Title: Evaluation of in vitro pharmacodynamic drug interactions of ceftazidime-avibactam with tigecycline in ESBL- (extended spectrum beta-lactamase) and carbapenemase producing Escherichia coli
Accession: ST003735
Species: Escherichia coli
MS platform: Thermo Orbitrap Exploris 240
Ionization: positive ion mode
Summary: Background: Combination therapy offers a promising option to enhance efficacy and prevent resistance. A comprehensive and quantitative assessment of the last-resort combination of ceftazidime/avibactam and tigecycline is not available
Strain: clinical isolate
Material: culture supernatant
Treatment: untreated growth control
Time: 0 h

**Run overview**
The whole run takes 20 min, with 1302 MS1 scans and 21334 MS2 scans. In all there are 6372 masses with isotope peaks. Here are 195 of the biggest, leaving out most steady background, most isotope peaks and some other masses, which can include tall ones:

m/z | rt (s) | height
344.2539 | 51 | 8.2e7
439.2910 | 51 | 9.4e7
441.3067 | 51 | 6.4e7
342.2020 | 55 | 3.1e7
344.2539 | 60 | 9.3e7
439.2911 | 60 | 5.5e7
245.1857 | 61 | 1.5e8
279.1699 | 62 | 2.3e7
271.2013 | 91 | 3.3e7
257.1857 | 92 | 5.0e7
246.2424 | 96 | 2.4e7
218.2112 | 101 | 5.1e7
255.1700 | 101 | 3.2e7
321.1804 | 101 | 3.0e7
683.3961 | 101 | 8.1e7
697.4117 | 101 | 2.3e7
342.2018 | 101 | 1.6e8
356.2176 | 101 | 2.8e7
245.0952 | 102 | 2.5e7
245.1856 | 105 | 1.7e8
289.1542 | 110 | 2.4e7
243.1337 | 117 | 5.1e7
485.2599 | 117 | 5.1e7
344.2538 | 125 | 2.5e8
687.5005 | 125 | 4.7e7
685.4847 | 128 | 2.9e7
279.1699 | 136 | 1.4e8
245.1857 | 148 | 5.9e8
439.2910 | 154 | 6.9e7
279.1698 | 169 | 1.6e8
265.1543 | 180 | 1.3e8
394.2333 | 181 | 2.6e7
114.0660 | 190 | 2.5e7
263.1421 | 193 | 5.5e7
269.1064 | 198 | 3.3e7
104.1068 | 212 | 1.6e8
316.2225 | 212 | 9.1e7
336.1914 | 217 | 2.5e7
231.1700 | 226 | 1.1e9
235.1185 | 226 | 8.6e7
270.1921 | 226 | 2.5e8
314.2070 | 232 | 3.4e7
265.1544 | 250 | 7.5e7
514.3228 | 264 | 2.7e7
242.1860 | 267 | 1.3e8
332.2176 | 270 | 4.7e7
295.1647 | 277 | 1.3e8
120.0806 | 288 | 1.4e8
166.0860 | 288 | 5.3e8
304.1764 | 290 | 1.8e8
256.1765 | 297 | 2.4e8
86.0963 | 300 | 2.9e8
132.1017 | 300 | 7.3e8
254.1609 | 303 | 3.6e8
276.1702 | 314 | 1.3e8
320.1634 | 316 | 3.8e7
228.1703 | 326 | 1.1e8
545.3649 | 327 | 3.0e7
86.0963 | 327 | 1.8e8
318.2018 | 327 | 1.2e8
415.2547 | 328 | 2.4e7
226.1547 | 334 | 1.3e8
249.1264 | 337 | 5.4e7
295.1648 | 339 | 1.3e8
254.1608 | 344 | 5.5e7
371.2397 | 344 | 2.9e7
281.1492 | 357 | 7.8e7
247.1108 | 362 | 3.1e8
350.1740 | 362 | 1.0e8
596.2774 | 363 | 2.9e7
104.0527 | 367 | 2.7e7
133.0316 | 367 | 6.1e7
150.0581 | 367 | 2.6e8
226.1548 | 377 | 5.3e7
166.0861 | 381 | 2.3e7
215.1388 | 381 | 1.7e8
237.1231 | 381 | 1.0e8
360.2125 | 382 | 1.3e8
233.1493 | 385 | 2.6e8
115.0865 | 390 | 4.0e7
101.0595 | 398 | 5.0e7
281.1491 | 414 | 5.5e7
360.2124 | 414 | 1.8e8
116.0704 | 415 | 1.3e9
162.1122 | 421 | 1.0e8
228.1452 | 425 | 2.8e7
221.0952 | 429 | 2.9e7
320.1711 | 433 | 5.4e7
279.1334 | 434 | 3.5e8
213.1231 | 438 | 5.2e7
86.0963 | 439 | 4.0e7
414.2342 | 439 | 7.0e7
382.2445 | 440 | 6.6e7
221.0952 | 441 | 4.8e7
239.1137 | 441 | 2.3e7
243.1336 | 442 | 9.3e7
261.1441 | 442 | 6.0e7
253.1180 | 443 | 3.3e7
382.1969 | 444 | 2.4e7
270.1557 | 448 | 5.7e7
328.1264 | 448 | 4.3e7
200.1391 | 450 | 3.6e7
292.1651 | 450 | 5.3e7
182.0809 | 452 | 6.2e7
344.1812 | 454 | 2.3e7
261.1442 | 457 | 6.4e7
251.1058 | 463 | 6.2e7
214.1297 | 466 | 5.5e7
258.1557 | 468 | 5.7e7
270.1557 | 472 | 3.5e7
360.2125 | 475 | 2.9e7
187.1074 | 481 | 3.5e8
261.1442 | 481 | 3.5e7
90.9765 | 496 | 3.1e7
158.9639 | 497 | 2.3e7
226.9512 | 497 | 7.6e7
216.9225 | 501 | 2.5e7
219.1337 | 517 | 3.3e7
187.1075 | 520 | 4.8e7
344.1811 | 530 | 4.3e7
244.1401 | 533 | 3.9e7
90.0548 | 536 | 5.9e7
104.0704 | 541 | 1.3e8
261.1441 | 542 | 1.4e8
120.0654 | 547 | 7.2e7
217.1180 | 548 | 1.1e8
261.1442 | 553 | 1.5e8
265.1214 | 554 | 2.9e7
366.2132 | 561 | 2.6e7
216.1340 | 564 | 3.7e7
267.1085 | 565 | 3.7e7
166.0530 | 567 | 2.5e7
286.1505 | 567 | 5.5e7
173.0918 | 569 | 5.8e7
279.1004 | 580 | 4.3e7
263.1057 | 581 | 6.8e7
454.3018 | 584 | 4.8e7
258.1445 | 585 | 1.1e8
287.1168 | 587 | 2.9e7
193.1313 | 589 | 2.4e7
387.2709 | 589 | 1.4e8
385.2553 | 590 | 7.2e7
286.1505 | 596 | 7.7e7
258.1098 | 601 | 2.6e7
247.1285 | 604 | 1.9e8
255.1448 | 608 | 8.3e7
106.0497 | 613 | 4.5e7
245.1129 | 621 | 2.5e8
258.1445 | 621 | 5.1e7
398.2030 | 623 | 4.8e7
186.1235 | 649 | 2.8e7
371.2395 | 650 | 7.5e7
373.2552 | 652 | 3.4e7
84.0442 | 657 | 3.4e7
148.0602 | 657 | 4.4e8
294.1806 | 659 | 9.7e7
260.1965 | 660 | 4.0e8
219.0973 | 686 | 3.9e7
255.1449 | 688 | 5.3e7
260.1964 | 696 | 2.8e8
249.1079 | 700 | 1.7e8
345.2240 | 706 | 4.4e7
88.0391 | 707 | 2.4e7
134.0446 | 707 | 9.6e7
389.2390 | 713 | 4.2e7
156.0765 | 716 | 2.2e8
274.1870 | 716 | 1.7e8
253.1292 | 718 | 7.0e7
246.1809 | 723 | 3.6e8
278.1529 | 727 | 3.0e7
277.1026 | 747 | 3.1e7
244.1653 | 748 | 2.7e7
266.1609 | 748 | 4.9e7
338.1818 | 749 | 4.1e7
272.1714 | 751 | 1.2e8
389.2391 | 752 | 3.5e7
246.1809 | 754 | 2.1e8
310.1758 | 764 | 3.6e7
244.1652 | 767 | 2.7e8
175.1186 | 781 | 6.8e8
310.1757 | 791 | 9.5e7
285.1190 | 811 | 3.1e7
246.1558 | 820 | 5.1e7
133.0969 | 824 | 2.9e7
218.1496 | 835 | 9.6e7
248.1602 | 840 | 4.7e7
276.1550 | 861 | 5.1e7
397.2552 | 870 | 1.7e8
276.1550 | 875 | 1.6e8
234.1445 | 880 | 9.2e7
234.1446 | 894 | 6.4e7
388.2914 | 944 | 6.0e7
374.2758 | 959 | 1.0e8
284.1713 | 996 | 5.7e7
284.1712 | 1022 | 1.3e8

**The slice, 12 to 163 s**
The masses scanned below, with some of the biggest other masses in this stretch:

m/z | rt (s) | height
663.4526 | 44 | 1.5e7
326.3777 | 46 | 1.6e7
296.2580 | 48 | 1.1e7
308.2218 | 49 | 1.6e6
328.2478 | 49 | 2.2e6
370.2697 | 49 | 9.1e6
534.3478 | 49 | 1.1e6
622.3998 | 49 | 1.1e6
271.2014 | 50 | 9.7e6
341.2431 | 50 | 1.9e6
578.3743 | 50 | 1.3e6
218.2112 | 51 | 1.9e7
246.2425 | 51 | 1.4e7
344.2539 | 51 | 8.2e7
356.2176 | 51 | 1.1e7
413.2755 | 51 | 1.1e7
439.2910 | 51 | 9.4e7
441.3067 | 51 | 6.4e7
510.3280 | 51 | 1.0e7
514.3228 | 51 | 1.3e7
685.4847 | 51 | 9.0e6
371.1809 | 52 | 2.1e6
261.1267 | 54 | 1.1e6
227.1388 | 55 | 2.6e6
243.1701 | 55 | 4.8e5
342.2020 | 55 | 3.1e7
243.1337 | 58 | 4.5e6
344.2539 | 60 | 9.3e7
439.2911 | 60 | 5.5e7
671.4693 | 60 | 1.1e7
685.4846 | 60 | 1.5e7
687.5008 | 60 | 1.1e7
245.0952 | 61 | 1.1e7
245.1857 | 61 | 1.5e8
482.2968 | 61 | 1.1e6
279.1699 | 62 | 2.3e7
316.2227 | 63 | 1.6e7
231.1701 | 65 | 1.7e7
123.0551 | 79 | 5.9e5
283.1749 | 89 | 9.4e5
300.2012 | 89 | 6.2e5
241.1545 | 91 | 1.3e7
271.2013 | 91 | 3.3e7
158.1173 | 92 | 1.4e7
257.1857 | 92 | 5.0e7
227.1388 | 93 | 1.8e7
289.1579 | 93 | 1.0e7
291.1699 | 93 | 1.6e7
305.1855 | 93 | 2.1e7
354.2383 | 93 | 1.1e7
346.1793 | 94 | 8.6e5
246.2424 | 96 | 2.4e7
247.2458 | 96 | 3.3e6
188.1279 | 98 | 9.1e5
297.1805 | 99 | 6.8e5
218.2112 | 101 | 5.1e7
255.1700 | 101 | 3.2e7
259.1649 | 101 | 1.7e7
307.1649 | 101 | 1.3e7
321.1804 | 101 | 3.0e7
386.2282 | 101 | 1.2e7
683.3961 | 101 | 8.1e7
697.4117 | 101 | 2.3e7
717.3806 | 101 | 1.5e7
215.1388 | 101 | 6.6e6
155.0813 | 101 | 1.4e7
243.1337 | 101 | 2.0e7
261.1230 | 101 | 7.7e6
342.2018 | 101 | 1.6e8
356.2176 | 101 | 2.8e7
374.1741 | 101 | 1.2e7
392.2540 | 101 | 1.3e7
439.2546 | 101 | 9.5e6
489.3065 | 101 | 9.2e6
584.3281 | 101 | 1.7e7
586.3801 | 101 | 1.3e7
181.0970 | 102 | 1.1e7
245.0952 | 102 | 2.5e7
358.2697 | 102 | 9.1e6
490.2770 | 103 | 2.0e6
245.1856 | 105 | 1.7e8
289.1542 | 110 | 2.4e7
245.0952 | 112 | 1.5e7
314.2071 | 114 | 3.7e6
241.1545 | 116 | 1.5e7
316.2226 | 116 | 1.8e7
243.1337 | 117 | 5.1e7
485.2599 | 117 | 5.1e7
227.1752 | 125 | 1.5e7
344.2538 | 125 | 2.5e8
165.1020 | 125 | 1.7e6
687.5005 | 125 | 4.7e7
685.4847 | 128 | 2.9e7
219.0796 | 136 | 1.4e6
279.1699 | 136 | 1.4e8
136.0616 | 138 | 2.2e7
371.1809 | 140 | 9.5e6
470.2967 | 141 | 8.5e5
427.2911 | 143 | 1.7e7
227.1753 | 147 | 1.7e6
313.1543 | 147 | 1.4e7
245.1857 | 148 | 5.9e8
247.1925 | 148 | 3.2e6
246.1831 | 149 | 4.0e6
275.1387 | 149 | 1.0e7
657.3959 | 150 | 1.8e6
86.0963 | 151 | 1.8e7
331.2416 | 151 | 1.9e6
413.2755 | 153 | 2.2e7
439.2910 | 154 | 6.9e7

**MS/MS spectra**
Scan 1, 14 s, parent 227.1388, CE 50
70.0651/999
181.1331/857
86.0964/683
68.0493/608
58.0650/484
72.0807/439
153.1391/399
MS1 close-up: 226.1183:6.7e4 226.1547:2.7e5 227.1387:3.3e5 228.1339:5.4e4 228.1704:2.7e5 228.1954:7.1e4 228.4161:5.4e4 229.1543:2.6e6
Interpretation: Likely formula C11H18N2O3 ([M+H]+, ion C11H19N2O3+). Confidence 0.97.
Possible structures for C11H18N2O3 [M+H]+ (probability): 0.12 cyclo(L-Leu-L-4-Hyp), CC(C)CC1NC(=O)C2CC(O)CN2C1=O | 0.10 CC(C)CC1NC(=O)C2C(O)CCN2C1=O | 0.07 CCC(C)C1NC(=O)C2C(O)CCN2C1=O | 0.04 CCC(C)C1NC(=O)C2CCC(O)N2C1=O | 0.04 Staphyloamide A, CCC(C)C1NC(=O)C2(O)CCCN2C1=O | 0.63 something else
Annotated peaks: 58.0650 C3H8N+ | 68.0493 C4H6N+ | 70.0651 C4H8N+ | 72.0807 C4H10N+ | 86.0964 C5H12N+ | 153.1391 C9H17N2+ (loss of C2H2O3) | 181.1331 C10H17N2O+ (loss of CH2O2)

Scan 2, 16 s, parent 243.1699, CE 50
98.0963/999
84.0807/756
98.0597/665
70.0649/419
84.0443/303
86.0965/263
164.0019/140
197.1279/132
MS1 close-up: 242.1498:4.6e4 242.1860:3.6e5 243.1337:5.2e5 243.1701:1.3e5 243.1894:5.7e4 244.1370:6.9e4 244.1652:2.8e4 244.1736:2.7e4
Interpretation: The ion is C12H23N2O3+. Confidence 0.96.
Annotated peaks: 70.0649 C4H8N+ | 84.0443 C4H6NO+ | 84.0807 C5H10N+ | 86.0965 C5H12N+ | 98.0597 C5H8NO+ | 98.0963 C6H12N+ | 197.1279 C10H17N2O2+ (loss of C2H6O)

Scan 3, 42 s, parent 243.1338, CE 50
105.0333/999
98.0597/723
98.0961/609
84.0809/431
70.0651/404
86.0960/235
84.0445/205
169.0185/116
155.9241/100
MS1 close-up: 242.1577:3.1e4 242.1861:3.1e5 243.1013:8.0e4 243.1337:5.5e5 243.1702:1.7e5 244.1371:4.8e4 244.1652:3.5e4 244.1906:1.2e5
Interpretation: Ion formula probably C11H19N2O4+. Confidence 0.65.
Annotated peaks: 70.0651 C4H8N+ | 84.0445 C4H6NO+ | 84.0809 C5H10N+ | 86.0960 C5H12N+ | 98.0597 C5H8NO+ | 98.0961 C6H12N+ | 105.0333 C7H5O+

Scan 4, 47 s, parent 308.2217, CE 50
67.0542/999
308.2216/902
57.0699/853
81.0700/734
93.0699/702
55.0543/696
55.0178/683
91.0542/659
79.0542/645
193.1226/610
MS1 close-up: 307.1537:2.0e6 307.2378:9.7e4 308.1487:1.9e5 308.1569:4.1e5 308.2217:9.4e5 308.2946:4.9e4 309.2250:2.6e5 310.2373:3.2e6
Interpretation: The ion is C18H30NO3+. Confidence 0.99.
Annotated peaks: 55.0178 C3H3O+ | 55.0543 C4H7+ | 57.0699 C4H9+ | 67.0542 C5H7+ | 79.0542 C6H7+ | 81.0700 C6H9+ | 91.0542 C7H7+ | 93.0699 C7H9+ | 193.1226 C12H17O2+ | 308.2216 C18H30NO3+ (precursor)

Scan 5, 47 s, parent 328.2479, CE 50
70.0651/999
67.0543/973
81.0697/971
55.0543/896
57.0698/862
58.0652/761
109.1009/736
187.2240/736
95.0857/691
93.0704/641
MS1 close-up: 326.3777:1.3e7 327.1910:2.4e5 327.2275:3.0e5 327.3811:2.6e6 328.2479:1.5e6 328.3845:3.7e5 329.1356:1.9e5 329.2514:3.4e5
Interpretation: The ion is C18H34NO4+. Confidence 0.98.
Annotated peaks: 55.0543 C4H7+ | 57.0698 C4H9+ | 67.0543 C5H7+ | 81.0697 C6H9+ | 93.0704 C7H9+ | 95.0857 C7H11+ | 109.1009 C8H13+

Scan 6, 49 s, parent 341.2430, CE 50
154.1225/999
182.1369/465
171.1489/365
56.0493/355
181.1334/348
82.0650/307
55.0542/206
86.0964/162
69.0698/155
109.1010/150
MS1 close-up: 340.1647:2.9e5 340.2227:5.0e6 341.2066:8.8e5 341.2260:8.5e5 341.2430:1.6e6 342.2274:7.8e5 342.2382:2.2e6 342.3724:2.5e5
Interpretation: Likely formula C18H32N2O4 ([M+H]+, ion C18H33N2O4+). Confidence 0.77. The spectrum may be mixed.
Annotated peaks: 55.0542 C4H7+ | 56.0493 C3H6N+ | 69.0698 C5H9+ | 82.0650 C5H8N+ | 86.0964 C5H12N+ | 109.1010 C8H13+ | 154.1225 C9H16NO+ | 171.1489 C9H19N2O+ | 181.1334 C10H17N2O+

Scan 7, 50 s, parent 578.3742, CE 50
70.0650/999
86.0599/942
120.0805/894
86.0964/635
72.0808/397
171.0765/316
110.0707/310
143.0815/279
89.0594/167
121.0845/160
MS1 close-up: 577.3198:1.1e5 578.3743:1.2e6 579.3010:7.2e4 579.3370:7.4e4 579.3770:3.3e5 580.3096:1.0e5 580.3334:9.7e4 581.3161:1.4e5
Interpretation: Small ions: 171.0765 C7H11N2O3+, 143.0815 C6H11N2O2+, 120.0805 C8H10N+, 110.0707 C5H8N3+, 89.0594 C4H9O2+, 86.0964 C5H12N+, 86.0599 C4H8NO+, 72.0808 C4H10N+, 70.0650 C4H8N+. Formula: undetermined. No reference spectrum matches.

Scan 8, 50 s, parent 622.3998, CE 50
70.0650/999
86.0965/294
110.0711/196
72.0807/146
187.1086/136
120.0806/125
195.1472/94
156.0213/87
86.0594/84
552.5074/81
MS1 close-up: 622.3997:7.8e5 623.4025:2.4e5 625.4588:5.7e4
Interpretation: Small ions: 120.0806 C8H10N+, 110.0711 C5H8N3+, 86.0965 C5H12N+, 72.0807 C4H10N+, 70.0650 C4H8N+. Formula: undetermined. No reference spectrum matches.

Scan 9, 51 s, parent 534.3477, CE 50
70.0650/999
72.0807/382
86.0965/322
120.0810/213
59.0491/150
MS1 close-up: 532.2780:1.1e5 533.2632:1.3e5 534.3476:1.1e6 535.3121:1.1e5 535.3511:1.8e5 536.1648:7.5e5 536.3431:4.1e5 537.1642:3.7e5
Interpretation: Small ions: 120.0810 C8H10N+, 86.0965 C5H12N+, 72.0807 C4H10N+, 70.0650 C4H8N+, 59.0491 C3H7O+. Tentative formulas, best first: C35H49ClNO+ 0.10. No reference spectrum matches.

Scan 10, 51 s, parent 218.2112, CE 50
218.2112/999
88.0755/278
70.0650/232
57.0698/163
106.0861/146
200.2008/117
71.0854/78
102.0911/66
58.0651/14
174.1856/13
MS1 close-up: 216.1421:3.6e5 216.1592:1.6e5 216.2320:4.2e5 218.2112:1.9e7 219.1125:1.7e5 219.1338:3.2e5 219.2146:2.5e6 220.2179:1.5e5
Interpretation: Tentatively 2-[2-hydroxyethyl(octyl)amino]ethanol, CCCCCCCCN(CCO)CCO (C12H27NO2, [M+H]+). Confidence 0.60.
Possible structures (probability): 0.60 2-[2-hydroxyethyl(octyl)amino]ethanol, CCCCCCCCN(CCO)CCO as [M+H]+ | 0.07 Dodecanoic acid, CCCCCCCCCCCC(=O)O as [M+NH4]+ | 0.33 something else
Annotated peaks: 57.0698 C4H9+ | 58.0651 C3H8N+ | 70.0650 C4H8N+ | 71.0854 C5H11+ | 88.0755 C4H10NO+ | 102.0911 C5H12NO+ | 106.0861 C4H12NO2+ | 174.1856 C10H24NO+ (loss of C2H4O) | 200.2008 C12H26NO+ (loss of H2O) | 218.2112 C12H28NO2+ (precursor)

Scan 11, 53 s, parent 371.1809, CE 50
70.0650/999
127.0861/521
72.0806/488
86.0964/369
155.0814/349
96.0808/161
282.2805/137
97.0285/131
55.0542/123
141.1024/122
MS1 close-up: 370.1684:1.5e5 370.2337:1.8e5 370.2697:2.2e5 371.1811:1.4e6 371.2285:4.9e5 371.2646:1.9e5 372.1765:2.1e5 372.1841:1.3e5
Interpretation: Ion formula probably C17H27N2O7+. Confidence 0.57.
Annotated peaks: 55.0542 C4H7+ | 70.0650 C4H8N+ | 72.0806 C4H10N+ | 86.0964 C5H12N+ | 96.0808 C6H10N+ | 97.0285 C5H5O2+ | 127.0861 C6H11N2O+ | 141.1024 C7H13N2O+ | 155.0814 C7H11N2O2+

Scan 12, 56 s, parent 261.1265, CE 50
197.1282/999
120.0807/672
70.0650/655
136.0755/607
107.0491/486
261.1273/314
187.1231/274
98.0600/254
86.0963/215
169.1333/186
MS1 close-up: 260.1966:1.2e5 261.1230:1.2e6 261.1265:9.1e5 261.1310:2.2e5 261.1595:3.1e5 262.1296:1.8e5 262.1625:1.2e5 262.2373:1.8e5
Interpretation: Ion formula probably C11H21N2O3S+. The call may need more than this one scan. Confidence 0.82. The spectrum may be mixed.
Annotated peaks: 70.0650 C4H8N+ | 86.0963 C5H12N+ | 98.0600 C5H8NO+ | 107.0491 C7H7O+ | 120.0807 C8H10N+ | 136.0755 C8H10NO+ | 169.1333 C9H17N2O+ (loss of C2H4O2S) | 197.1282 C10H17N2O2+ (loss of CH4OS) | 261.1273 C11H21N2O3S+ (precursor)

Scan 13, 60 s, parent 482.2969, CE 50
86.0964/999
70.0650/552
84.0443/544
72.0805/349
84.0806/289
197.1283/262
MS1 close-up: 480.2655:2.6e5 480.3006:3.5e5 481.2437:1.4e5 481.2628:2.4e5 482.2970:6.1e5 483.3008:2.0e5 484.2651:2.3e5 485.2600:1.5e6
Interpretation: The ion is C23H40N5O6+. Confidence 0.91.
Annotated peaks: 70.0650 C4H8N+ | 72.0805 C4H10N+ | 84.0443 C4H6NO+ | 84.0806 C5H10N+ | 86.0964 C5H12N+ | 197.1283 C10H17N2O2+

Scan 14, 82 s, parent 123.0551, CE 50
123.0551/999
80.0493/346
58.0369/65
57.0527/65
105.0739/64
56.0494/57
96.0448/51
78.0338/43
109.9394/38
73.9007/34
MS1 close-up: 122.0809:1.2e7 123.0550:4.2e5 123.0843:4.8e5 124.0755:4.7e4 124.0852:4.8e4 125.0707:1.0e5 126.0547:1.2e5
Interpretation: Likely formula C6H6N2O ([M+H]+, ion C6H7N2O+). A better scan would help confirm this. Confidence 0.81. The spectrum may be mixed.
Possible structures for C6H6N2O [M+H]+ (probability): 0.39 Nicotinamide, NC(=O)c1cccnc1 | 0.08 Isonicotinamide, NC(=O)c1ccncc1 | 0.08 4H-pyrrolo[1,2-e][1,2,5]oxadiazine, C1=NOc2cccn2C1 | 0.45 something else
Annotated peaks: 56.0494 C3H6N+ (loss of C3HNO) | 78.0338 C5H4N+ (loss of CH3NO) | 80.0493 C5H6N+ (loss of HNCO) | 96.0448 C5H6NO+ (loss of HCN) | 123.0551 C6H7N2O+ (precursor)

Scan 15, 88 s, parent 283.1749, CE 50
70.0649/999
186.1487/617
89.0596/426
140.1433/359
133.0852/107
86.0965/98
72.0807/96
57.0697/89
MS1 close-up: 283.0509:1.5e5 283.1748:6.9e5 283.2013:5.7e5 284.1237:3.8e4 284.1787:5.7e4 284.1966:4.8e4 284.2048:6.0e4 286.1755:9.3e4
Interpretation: Small ions: 140.1433 C9H18N+, 89.0596 C4H9O2+, 86.0965 C5H12N+, 72.0807 C4H10N+, 70.0649 C4H8N+, 57.0697 C4H9+. Formula: undetermined. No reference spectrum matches. The spectrum may be mixed.

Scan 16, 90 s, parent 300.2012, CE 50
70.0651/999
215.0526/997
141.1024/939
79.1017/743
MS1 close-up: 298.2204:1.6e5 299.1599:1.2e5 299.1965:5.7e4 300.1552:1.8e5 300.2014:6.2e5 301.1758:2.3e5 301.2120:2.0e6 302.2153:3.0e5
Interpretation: The ion is C12H30NO7+. Another ion of the same compound would help confirm this. Much of the strong signal is not assigned to this ion.

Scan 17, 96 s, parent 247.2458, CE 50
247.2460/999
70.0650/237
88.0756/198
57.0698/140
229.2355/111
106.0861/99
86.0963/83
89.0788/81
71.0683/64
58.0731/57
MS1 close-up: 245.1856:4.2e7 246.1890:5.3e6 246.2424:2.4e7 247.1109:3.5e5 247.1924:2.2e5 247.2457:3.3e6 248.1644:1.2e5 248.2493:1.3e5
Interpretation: The ion is C14H32NO2+. The selected precursor is its M+1 isotope peak. Confidence 0.96.

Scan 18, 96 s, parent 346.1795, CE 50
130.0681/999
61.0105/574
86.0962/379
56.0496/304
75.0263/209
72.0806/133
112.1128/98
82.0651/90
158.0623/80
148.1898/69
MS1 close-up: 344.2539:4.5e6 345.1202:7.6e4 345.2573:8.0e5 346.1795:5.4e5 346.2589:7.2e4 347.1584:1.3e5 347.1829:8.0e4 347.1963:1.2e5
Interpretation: Small ions: 86.0962 C5H12N+, 82.0651 C5H8N+, 72.0806 C4H10N+, 56.0496 C3H6N+. Tentative formulas, best first: C15H28N3O4S+ 0.32. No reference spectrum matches.

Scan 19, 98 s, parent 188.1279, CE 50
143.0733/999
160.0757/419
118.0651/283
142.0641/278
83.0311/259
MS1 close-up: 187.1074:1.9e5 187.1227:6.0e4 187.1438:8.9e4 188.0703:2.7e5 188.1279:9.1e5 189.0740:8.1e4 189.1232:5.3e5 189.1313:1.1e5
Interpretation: Ion formula probably C9H18NO3+.

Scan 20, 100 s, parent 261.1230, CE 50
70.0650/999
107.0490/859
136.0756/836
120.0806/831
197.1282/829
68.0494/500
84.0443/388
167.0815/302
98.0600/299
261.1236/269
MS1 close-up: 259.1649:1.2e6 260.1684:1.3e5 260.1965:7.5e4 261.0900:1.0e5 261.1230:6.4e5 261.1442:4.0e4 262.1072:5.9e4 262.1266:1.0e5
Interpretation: Likely cyclo(tyrosyl-prolyl), O=C1NC(Cc2ccc(O)cc2)C(=O)N2CCCC12 or a close isomer (C14H16N2O3, [M+H]+). Confidence 0.89. Class: Carboxylic acids and derivatives.
Annotated peaks: 68.0494 C4H6N+ | 70.0650 C4H8N+ | 84.0443 C4H6NO+ | 98.0600 C5H8NO+ | 107.0490 C7H7O+ | 120.0806 C8H10N+ | 136.0756 C8H10NO+ | 167.0815 C8H11N2O2+ (loss of C6H6O) | 261.1236 C14H17N2O3+ (precursor)

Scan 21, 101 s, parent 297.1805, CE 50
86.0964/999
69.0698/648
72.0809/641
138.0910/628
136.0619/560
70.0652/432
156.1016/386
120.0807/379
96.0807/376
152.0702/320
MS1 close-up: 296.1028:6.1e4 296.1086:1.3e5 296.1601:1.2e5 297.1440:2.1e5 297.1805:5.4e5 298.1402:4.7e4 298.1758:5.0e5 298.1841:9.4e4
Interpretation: Ion formula probably C15H25N2O4+. Confidence 0.84.
Annotated peaks: 69.0698 C5H9+ | 70.0652 C4H8N+ | 72.0809 C4H10N+ | 86.0964 C5H12N+ | 96.0807 C6H10N+ | 120.0807 C8H10N+ | 138.0910 C8H12NO+ | 152.0702 C8H10NO2+ | 156.1016 C8H14NO2+

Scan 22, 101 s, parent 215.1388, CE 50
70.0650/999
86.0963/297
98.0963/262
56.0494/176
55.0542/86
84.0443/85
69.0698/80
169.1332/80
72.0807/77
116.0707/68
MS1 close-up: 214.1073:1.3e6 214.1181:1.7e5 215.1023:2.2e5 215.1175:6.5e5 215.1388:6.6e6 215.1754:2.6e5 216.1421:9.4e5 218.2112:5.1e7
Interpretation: Likely H-Pro-Val-OH, CC(C)C(NC(=O)C1CCCN1)C(=O)O or a close isomer (C10H18N2O3, [M+H]+). Confidence 0.74. Class: Carboxylic acids and derivatives.
Annotated peaks: 55.0542 C4H7+ | 56.0494 C3H6N+ | 69.0698 C5H9+ | 70.0650 C4H8N+ | 72.0807 C4H10N+ | 84.0443 C4H6NO+ | 86.0963 C5H12N+ | 98.0963 C6H12N+ | 116.0707 C5H10NO2+ (loss of C5H9NO) | 169.1332 C9H17N2O+ (loss of CH2O2)

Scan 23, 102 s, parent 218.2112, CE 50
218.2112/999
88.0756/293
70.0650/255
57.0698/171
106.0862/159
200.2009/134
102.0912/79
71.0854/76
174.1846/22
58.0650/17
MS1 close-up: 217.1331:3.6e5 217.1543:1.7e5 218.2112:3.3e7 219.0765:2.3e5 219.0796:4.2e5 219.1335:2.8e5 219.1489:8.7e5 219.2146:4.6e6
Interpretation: Tentatively 2-[2-hydroxyethyl(octyl)amino]ethanol, CCCCCCCCN(CCO)CCO (C12H27NO2, [M+H]+). Confidence 0.60. Class: Organonitrogen compounds.
Possible structures (probability): 0.60 2-[2-hydroxyethyl(octyl)amino]ethanol, CCCCCCCCN(CCO)CCO as [M+H]+ | 0.07 Dodecanoic acid, CCCCCCCCCCCC(=O)O as [M+NH4]+ | 0.33 something else
Annotated peaks: 57.0698 C4H9+ | 58.0650 C3H8N+ | 70.0650 C4H8N+ | 71.0854 C5H11+ | 88.0756 C4H10NO+ | 102.0912 C5H12NO+ | 106.0862 C4H12NO2+ | 174.1846 C10H24NO+ (loss of C2H4O) | 200.2009 C12H26NO+ (loss of H2O) | 218.2112 C12H28NO2+ (precursor)

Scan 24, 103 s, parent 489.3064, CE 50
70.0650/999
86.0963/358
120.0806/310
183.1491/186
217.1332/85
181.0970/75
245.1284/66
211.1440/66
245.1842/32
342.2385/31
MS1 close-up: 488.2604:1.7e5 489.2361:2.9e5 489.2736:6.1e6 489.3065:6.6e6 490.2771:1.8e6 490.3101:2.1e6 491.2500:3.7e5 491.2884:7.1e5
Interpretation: Likely formula C26H40N4O5 ([M+H]+, ion C26H41N4O5+). Confidence 0.89.
Possible structures for C26H40N4O5 [M+H]+ (probability): 0.05 CCC(C)C(NC(=O)C(NC(=O)C1CCCN1C(=O)C(N)Cc1ccccc1)C(C)CC)C(=O)O (in silico) | 0.05 CCC(C)C(NC(=O)C1CCCN1C(=O)C(N)Cc1ccccc1)C(=O)NC(CC(C)C)C(=O)O (in silico) | 0.90 something else
Annotated peaks: 70.0650 C4H8N+ | 86.0963 C5H12N+ | 120.0806 C8H10N+ | 181.0970 C9H13N2O2+ | 183.1491 C10H19N2O+ | 211.1440 C11H19N2O2+ | 217.1332 C13H17N2O+ | 245.1284 C14H17N2O2+

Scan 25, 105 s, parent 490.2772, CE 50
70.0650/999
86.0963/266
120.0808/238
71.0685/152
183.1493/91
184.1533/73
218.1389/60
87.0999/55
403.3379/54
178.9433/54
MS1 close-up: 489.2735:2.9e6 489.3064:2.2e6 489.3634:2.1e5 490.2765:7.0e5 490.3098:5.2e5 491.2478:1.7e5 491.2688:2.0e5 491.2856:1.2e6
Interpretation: Ion formula probably C22H45KNO8+. Another ion of the same compound would help confirm this. Confidence 0.65.
Annotated peaks: 70.0650 C4H8N+ | 86.0963 C5H12N+ | 120.0808 C8H10N+ | 218.1389 C10H20NO4+

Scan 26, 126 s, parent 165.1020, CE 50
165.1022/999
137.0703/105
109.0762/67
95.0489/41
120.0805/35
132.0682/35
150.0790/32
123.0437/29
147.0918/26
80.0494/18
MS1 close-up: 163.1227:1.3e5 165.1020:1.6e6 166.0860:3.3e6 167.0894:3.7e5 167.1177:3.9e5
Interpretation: Likely formula C9H12N2O ([M+H]+, ion C9H13N2O+). Confidence 0.84.
Annotated peaks: 80.0494 C5H6N+ (loss of C4H7NO) | 95.0489 C6H7O+ (loss of C3H6N2) | 109.0762 C6H9N2+ (loss of C3H4O) | 120.0805 C8H10N+ (loss of CH3NO) | 132.0682 C8H8N2+• | 137.0703 C7H9N2O+ (loss of C2H4) | 147.0918 C9H11N2+ (loss of H2O) | 150.0790 C8H10N2O+• | 165.1022 C9H13N2O+ (precursor)

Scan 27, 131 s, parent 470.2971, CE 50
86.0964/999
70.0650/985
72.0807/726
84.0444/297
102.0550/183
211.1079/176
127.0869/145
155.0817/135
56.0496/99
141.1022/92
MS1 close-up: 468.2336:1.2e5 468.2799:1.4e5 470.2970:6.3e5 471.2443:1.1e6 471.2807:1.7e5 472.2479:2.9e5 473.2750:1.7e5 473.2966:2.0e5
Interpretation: Likely formula C22H39N5O6 ([M+H]+, ion C22H40N5O6+). Confidence 0.93. Class: Polypeptides. A better scan would help confirm this.
Possible structures for C22H39N5O6 [M+H]+ (probability): 0.19 CC(C)C(NC(=O)C(NC(=O)C(NC(=O)C1CCCN1C(=O)CN)C(C)C)C(C)C)C(=O)O (in silico) | 0.81 something else
Annotated peaks: 56.0496 C3H6N+ | 70.0650 C4H8N+ | 72.0807 C4H10N+ | 84.0444 C4H6NO+ | 86.0964 C5H12N+ | 102.0550 C4H8NO2+ | 127.0869 C6H11N2O+ | 141.1022 C7H13N2O+ | 155.0817 C7H11N2O2+ | 211.1079 C10H15N2O3+

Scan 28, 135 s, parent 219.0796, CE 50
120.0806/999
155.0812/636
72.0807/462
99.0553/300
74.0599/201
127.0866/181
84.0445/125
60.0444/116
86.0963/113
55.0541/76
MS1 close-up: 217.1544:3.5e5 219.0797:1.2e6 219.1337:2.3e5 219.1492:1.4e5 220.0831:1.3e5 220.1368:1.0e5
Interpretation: Ion formula probably C8H15N2O3S+. Confidence 0.65.
Annotated peaks: 55.0541 C4H7+ | 60.0444 C2H6NO+ | 72.0807 C4H10N+ | 74.0599 C3H8NO+ | 84.0445 C4H6NO+ | 86.0963 C5H12N+ | 99.0553 C4H7N2O+ | 120.0806 C8H10N+ | 127.0866 C6H11N2O+ (loss of C2H4O2S) | 155.0812 C7H11N2O2+ (loss of CH4OS)

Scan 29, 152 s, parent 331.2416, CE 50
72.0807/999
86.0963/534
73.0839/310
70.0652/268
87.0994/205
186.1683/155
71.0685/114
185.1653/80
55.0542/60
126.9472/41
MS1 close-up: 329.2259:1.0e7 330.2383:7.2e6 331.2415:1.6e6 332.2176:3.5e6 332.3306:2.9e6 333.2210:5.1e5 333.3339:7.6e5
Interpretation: Small ions: 86.0963 C5H12N+, 72.0807 C4H10N+, 70.0652 C4H8N+, 55.0542 C4H7+. Formula: undetermined. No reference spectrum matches.

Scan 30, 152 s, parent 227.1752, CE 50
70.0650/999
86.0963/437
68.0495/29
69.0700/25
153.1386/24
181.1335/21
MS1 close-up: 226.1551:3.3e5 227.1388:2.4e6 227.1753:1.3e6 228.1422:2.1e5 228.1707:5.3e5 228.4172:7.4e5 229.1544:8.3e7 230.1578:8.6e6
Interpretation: Likely formula C12H22N2O2 ([M+H]+, ion C12H23N2O2+). Confidence 0.78. The spectrum may be mixed.
Annotated peaks: 70.0650 C4H8N+ | 86.0963 C5H12N+

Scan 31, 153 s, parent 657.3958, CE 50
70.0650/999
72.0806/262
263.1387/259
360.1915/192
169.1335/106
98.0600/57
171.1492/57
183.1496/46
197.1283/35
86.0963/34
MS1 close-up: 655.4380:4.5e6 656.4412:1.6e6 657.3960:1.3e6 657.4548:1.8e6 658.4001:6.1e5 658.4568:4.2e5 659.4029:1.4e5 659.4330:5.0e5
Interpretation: Tentatively CC(C)C(N)C(=O)NC(C(=O)NC(C(=O)N1CCCC1C(=O)N1CCCC1C(=O)NC(Cc1ccccc1)C(=O)O)C(C)C)C(C)C or a related isomer (C34H52N6O7, [M+H]+). Confidence 0.66. Class: Polypeptides. The spectrum may be mixed.
Annotated peaks: 70.0650 C4H8N+ | 72.0806 C4H10N+ | 98.0600 C5H8NO+ | 169.1335 C9H17N2O+ | 171.1492 C9H19N2O+ | 183.1496 C10H19N2O+ | 263.1387 C14H19N2O3+ | 360.1915 C19H26N3O4+

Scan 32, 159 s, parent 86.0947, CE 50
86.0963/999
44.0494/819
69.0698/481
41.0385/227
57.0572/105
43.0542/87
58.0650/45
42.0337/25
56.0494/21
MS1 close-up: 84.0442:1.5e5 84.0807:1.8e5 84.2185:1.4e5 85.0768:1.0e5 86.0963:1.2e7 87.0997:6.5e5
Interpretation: Likely formula C5H11N ([M+H]+, ion C5H12N+). Confidence 0.83.
Possible structures for C5H11N [M+H]+ (probability): 0.11 Piperidine, C1CCNCC1 | 0.89 something else
Annotated peaks: 41.0385 C3H5+ (loss of C2H7N) | 43.0542 C3H7+ (loss of C2H5N) | 44.0494 C2H6N+ (loss of C3H6) | 58.0650 C3H8N+ (loss of C2H4) | 69.0698 C5H9+ (loss of NH3) | 86.0963 C5H12N+ (precursor)

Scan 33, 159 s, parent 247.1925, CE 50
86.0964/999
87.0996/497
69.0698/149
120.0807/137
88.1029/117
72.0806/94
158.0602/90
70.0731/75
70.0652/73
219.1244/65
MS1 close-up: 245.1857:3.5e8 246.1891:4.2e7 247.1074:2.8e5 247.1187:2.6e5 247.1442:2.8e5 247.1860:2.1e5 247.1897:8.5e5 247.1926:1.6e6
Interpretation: Tentatively H-Leu-Ile-OH, CCC(C)C(NC(=O)C(N)CC(C)C)C(=O)O or a related isomer (C12H24N2O3, [M+H]+). Confidence 0.54. Class: Carboxylic acids and derivatives. The selected precursor is its M+2 isotope peak. The spectrum may be mixed.

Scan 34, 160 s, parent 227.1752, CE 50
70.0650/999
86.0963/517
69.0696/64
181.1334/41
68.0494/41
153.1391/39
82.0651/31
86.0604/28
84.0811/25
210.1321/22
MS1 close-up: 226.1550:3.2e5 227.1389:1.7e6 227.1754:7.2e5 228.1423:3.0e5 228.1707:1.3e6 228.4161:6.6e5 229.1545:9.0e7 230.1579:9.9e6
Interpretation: Likely formula C12H22N2O2 ([M+H]+, ion C12H23N2O2+). Confidence 0.78. The spectrum may be mixed.
Annotated peaks: 68.0494 C4H6N+ | 69.0696 C5H9+ | 70.0650 C4H8N+ | 86.0963 C5H12N+ | 181.1334 C10H17N2O+ (loss of C2H6O)

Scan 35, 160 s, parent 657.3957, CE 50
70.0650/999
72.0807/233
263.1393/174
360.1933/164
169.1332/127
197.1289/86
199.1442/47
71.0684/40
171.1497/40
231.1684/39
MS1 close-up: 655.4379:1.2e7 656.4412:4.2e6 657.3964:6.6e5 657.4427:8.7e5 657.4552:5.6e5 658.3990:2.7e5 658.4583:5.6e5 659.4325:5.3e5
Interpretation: Tentatively CC(C)C(N)C(=O)NC(C(=O)NC(C(=O)N1CCCC1C(=O)N1CCCC1C(=O)NC(Cc1ccccc1)C(=O)O)C(C)C)C(C)C or a related isomer (C34H52N6O7, [M+H]+). Confidence 0.64. Class: Polypeptides. The spectrum may be mixed.
Annotated peaks: 70.0650 C4H8N+ | 72.0807 C4H10N+ | 169.1332 C9H17N2O+ | 197.1289 C10H17N2O2+ | 199.1442 C10H19N2O2+ | 263.1393 C14H19N2O3+

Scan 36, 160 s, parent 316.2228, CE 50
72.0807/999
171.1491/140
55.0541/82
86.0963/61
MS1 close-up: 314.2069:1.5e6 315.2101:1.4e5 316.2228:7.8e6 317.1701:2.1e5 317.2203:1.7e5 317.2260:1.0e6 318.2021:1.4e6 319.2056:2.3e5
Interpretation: Likely CC(C)C(N)C(=O)NC(C(=O)NC(C(=O)O)C(C)C)C(C)C or a close isomer (C15H29N3O4, [M+H]+). Confidence 0.77. Class: Polypeptides.
Annotated peaks: 55.0541 C4H7+ | 72.0807 C4H10N+ | 86.0963 C5H12N+ | 171.1491 C9H19N2O+

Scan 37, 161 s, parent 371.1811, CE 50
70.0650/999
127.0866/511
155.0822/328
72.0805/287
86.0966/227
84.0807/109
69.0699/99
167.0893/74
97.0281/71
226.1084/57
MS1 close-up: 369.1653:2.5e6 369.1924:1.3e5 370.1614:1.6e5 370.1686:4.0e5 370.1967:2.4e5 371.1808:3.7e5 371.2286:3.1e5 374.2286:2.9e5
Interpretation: Ion formula probably C17H27N2O7+. Confidence 0.57.
Annotated peaks: 69.0699 C5H9+ | 70.0650 C4H8N+ | 72.0805 C4H10N+ | 84.0807 C5H10N+ | 86.0966 C5H12N+ | 97.0281 C5H5O2+ | 127.0866 C6H11N2O+ | 155.0822 C7H11N2O2+

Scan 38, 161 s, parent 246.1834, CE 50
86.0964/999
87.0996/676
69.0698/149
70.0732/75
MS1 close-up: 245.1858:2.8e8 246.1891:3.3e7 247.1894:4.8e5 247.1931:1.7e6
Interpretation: Small ions: 86.0964 C5H12N+, 69.0698 C5H9+. Formula: undetermined. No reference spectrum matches. The spectrum may be mixed.

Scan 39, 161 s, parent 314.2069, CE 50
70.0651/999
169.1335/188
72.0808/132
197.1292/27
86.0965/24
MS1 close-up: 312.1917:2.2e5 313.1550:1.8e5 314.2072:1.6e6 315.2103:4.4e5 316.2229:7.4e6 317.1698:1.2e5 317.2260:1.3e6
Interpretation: Tentatively Pro-Val-Val, CC(C)C(NC(=O)C(NC(=O)C1CCCN1)C(C)C)C(=O)O or a related isomer (C15H27N3O4, [M+H]+). Confidence 0.67.
Annotated peaks: 70.0651 C4H8N+ | 72.0808 C4H10N+ | 169.1335 C9H17N2O+

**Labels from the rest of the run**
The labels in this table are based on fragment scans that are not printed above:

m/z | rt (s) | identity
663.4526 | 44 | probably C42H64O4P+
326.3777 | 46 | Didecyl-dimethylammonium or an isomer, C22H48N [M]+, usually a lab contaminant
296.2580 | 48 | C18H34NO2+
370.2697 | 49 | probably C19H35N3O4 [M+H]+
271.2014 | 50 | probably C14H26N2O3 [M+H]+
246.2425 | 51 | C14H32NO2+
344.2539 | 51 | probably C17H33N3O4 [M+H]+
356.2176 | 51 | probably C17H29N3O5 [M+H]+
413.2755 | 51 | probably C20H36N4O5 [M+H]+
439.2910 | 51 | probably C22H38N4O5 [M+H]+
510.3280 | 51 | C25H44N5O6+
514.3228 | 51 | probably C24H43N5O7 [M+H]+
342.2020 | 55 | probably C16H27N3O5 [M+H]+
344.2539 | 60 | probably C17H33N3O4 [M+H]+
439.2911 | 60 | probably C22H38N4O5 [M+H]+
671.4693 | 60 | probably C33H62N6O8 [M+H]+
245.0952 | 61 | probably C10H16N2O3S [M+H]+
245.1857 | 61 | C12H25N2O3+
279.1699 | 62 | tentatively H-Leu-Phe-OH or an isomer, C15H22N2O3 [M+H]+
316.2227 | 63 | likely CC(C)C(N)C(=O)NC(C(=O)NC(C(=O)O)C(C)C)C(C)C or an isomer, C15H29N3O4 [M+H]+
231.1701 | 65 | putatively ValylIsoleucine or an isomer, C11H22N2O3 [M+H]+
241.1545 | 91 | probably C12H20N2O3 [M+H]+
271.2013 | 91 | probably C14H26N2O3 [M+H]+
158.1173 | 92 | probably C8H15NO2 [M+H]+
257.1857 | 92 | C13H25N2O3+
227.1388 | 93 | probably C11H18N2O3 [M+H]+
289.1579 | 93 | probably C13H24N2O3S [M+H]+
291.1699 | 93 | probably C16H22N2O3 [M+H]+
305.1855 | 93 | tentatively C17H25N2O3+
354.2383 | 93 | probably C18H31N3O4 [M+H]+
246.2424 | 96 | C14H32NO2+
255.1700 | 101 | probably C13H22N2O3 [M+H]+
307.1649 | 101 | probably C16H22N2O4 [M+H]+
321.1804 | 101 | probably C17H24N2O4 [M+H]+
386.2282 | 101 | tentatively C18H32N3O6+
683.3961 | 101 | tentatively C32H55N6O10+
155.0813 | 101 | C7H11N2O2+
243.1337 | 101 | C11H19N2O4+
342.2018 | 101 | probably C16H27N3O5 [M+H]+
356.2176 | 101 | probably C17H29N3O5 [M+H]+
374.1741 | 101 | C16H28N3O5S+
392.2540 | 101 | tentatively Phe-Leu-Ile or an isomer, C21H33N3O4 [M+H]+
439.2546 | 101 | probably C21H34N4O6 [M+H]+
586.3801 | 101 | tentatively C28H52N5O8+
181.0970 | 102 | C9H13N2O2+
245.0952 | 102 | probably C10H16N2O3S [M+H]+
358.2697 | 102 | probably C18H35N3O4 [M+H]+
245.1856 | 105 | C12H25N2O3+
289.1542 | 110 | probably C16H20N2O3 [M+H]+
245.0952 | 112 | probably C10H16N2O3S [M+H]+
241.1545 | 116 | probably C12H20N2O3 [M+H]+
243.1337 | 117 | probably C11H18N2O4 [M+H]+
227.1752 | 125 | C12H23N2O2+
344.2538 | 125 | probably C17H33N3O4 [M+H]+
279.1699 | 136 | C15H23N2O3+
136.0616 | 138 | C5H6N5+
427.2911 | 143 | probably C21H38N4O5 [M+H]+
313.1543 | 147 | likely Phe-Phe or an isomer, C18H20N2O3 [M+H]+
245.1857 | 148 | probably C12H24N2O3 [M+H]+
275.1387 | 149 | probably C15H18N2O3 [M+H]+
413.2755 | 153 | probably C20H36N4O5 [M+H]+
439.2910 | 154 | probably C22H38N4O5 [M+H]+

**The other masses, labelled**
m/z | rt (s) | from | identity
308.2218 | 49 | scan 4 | C18H30NO3+
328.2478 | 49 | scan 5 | C18H34NO4+
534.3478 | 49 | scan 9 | no label
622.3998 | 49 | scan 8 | no label
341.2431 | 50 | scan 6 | probably C18H32N2O4 [M+H]+ (the spectrum may be mixed)
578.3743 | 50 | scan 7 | no label
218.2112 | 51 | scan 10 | tentatively 2-[2-hydroxyethyl(octyl)amino]ethanol, C12H27NO2 [M+H]+, usually a lab contaminant
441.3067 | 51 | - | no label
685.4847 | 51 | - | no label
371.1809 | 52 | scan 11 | tentatively C17H27N2O7+
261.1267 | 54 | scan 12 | tentatively C11H21N2O3S+ (the spectrum may be mixed)
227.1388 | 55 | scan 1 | probably C11H18N2O3 [M+H]+
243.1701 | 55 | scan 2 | C12H23N2O3+
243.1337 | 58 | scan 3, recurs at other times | tentatively C11H19N2O4+ (perhaps background, or a peak's tail)
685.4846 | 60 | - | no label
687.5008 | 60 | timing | probably [2M+H]+ of the molecule that gives 344.2539 (C17H33N3O4)
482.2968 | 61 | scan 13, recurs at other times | C23H40N5O6+ (perhaps background, or a peak's tail)
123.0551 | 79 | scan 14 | probably C6H6N2O [M+H]+ (the spectrum may be mixed)
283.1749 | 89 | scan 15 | no label
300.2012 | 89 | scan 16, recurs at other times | probably C12H30NO7+ (the spectrum may be mixed) (perhaps background, or a peak's tail)
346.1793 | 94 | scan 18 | no label
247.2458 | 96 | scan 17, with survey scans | probably an isotope peak of 246.2424
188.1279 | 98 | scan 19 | tentatively C9H18NO3+
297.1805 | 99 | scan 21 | tentatively C15H25N2O4+
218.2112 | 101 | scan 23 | tentatively 2-[2-hydroxyethyl(octyl)amino]ethanol, C12H27NO2 [M+H]+, usually a lab contaminant
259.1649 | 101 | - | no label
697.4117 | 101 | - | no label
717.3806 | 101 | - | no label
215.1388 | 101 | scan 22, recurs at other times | likely H-Pro-Val-OH or an isomer, C10H18N2O3 [M+H]+ (perhaps background, or a peak's tail)
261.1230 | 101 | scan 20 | likely cyclo(tyrosyl-prolyl) or an isomer, C14H16N2O3 [M+H]+
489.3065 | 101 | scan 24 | probably C26H40N4O5 [M+H]+
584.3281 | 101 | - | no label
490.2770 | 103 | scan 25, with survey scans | probably an isotope peak of 489.2735, and not the ion that its scan alone suggests
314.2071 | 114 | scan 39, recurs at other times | tentatively Pro-Val-Val or an isomer, C15H27N3O4 [M+H]+ (perhaps background, or a peak's tail)
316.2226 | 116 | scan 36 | likely CC(C)C(N)C(=O)NC(C(=O)NC(C(=O)O)C(C)C)C(C)C or an isomer, C15H29N3O4 [M+H]+
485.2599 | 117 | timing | probably [2M+H]+ of the molecule that gives 243.1337 (C11H18N2O4)
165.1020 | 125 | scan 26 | probably C9H12N2O [M+H]+
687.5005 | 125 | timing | probably [2M+H]+ of the molecule that gives 344.2538 (C17H33N3O4)
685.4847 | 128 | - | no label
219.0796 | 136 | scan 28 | tentatively C8H15N2O3S+
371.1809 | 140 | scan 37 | tentatively C17H27N2O7+
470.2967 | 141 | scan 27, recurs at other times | probably C22H39N5O6 [M+H]+ (perhaps background, or a peak's tail)
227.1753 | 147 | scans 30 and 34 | probably C12H22N2O2 [M+H]+ (the spectrum may be mixed)
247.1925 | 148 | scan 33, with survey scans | probably an isotope peak of 245.1857
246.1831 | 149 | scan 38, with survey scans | probably an isotope peak of 245.1857
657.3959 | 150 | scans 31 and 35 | tentatively CC(C)C(N)C(=O)NC(C(=O)NC(C(=O)N1CCCC1C(=O)N1CCCC1C(=O)NC(Cc1ccccc1)C(=O)O)C(C)C)C(C)C or an isomer, C34H52N6O7 [M+H]+ (the spectrum may be mixed)
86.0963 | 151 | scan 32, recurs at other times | probably C5H11N [M+H]+ (perhaps background, or a peak's tail)
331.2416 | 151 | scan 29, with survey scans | probably an isotope peak of 330.2383

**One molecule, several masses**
- At 60 s, 2 masses probably come from one molecule, C17H33N3O4: 344.2539 [M+H]+ and 687.5008 [2M+H]+.
- At 117 s, 2 masses probably come from one molecule, C11H18N2O4: 243.1337 [M+H]+ and 485.2599 [2M+H]+.
- At 125 s, 2 masses probably come from one molecule, C17H33N3O4: 344.2538 [M+H]+ and 687.5005 [2M+H]+.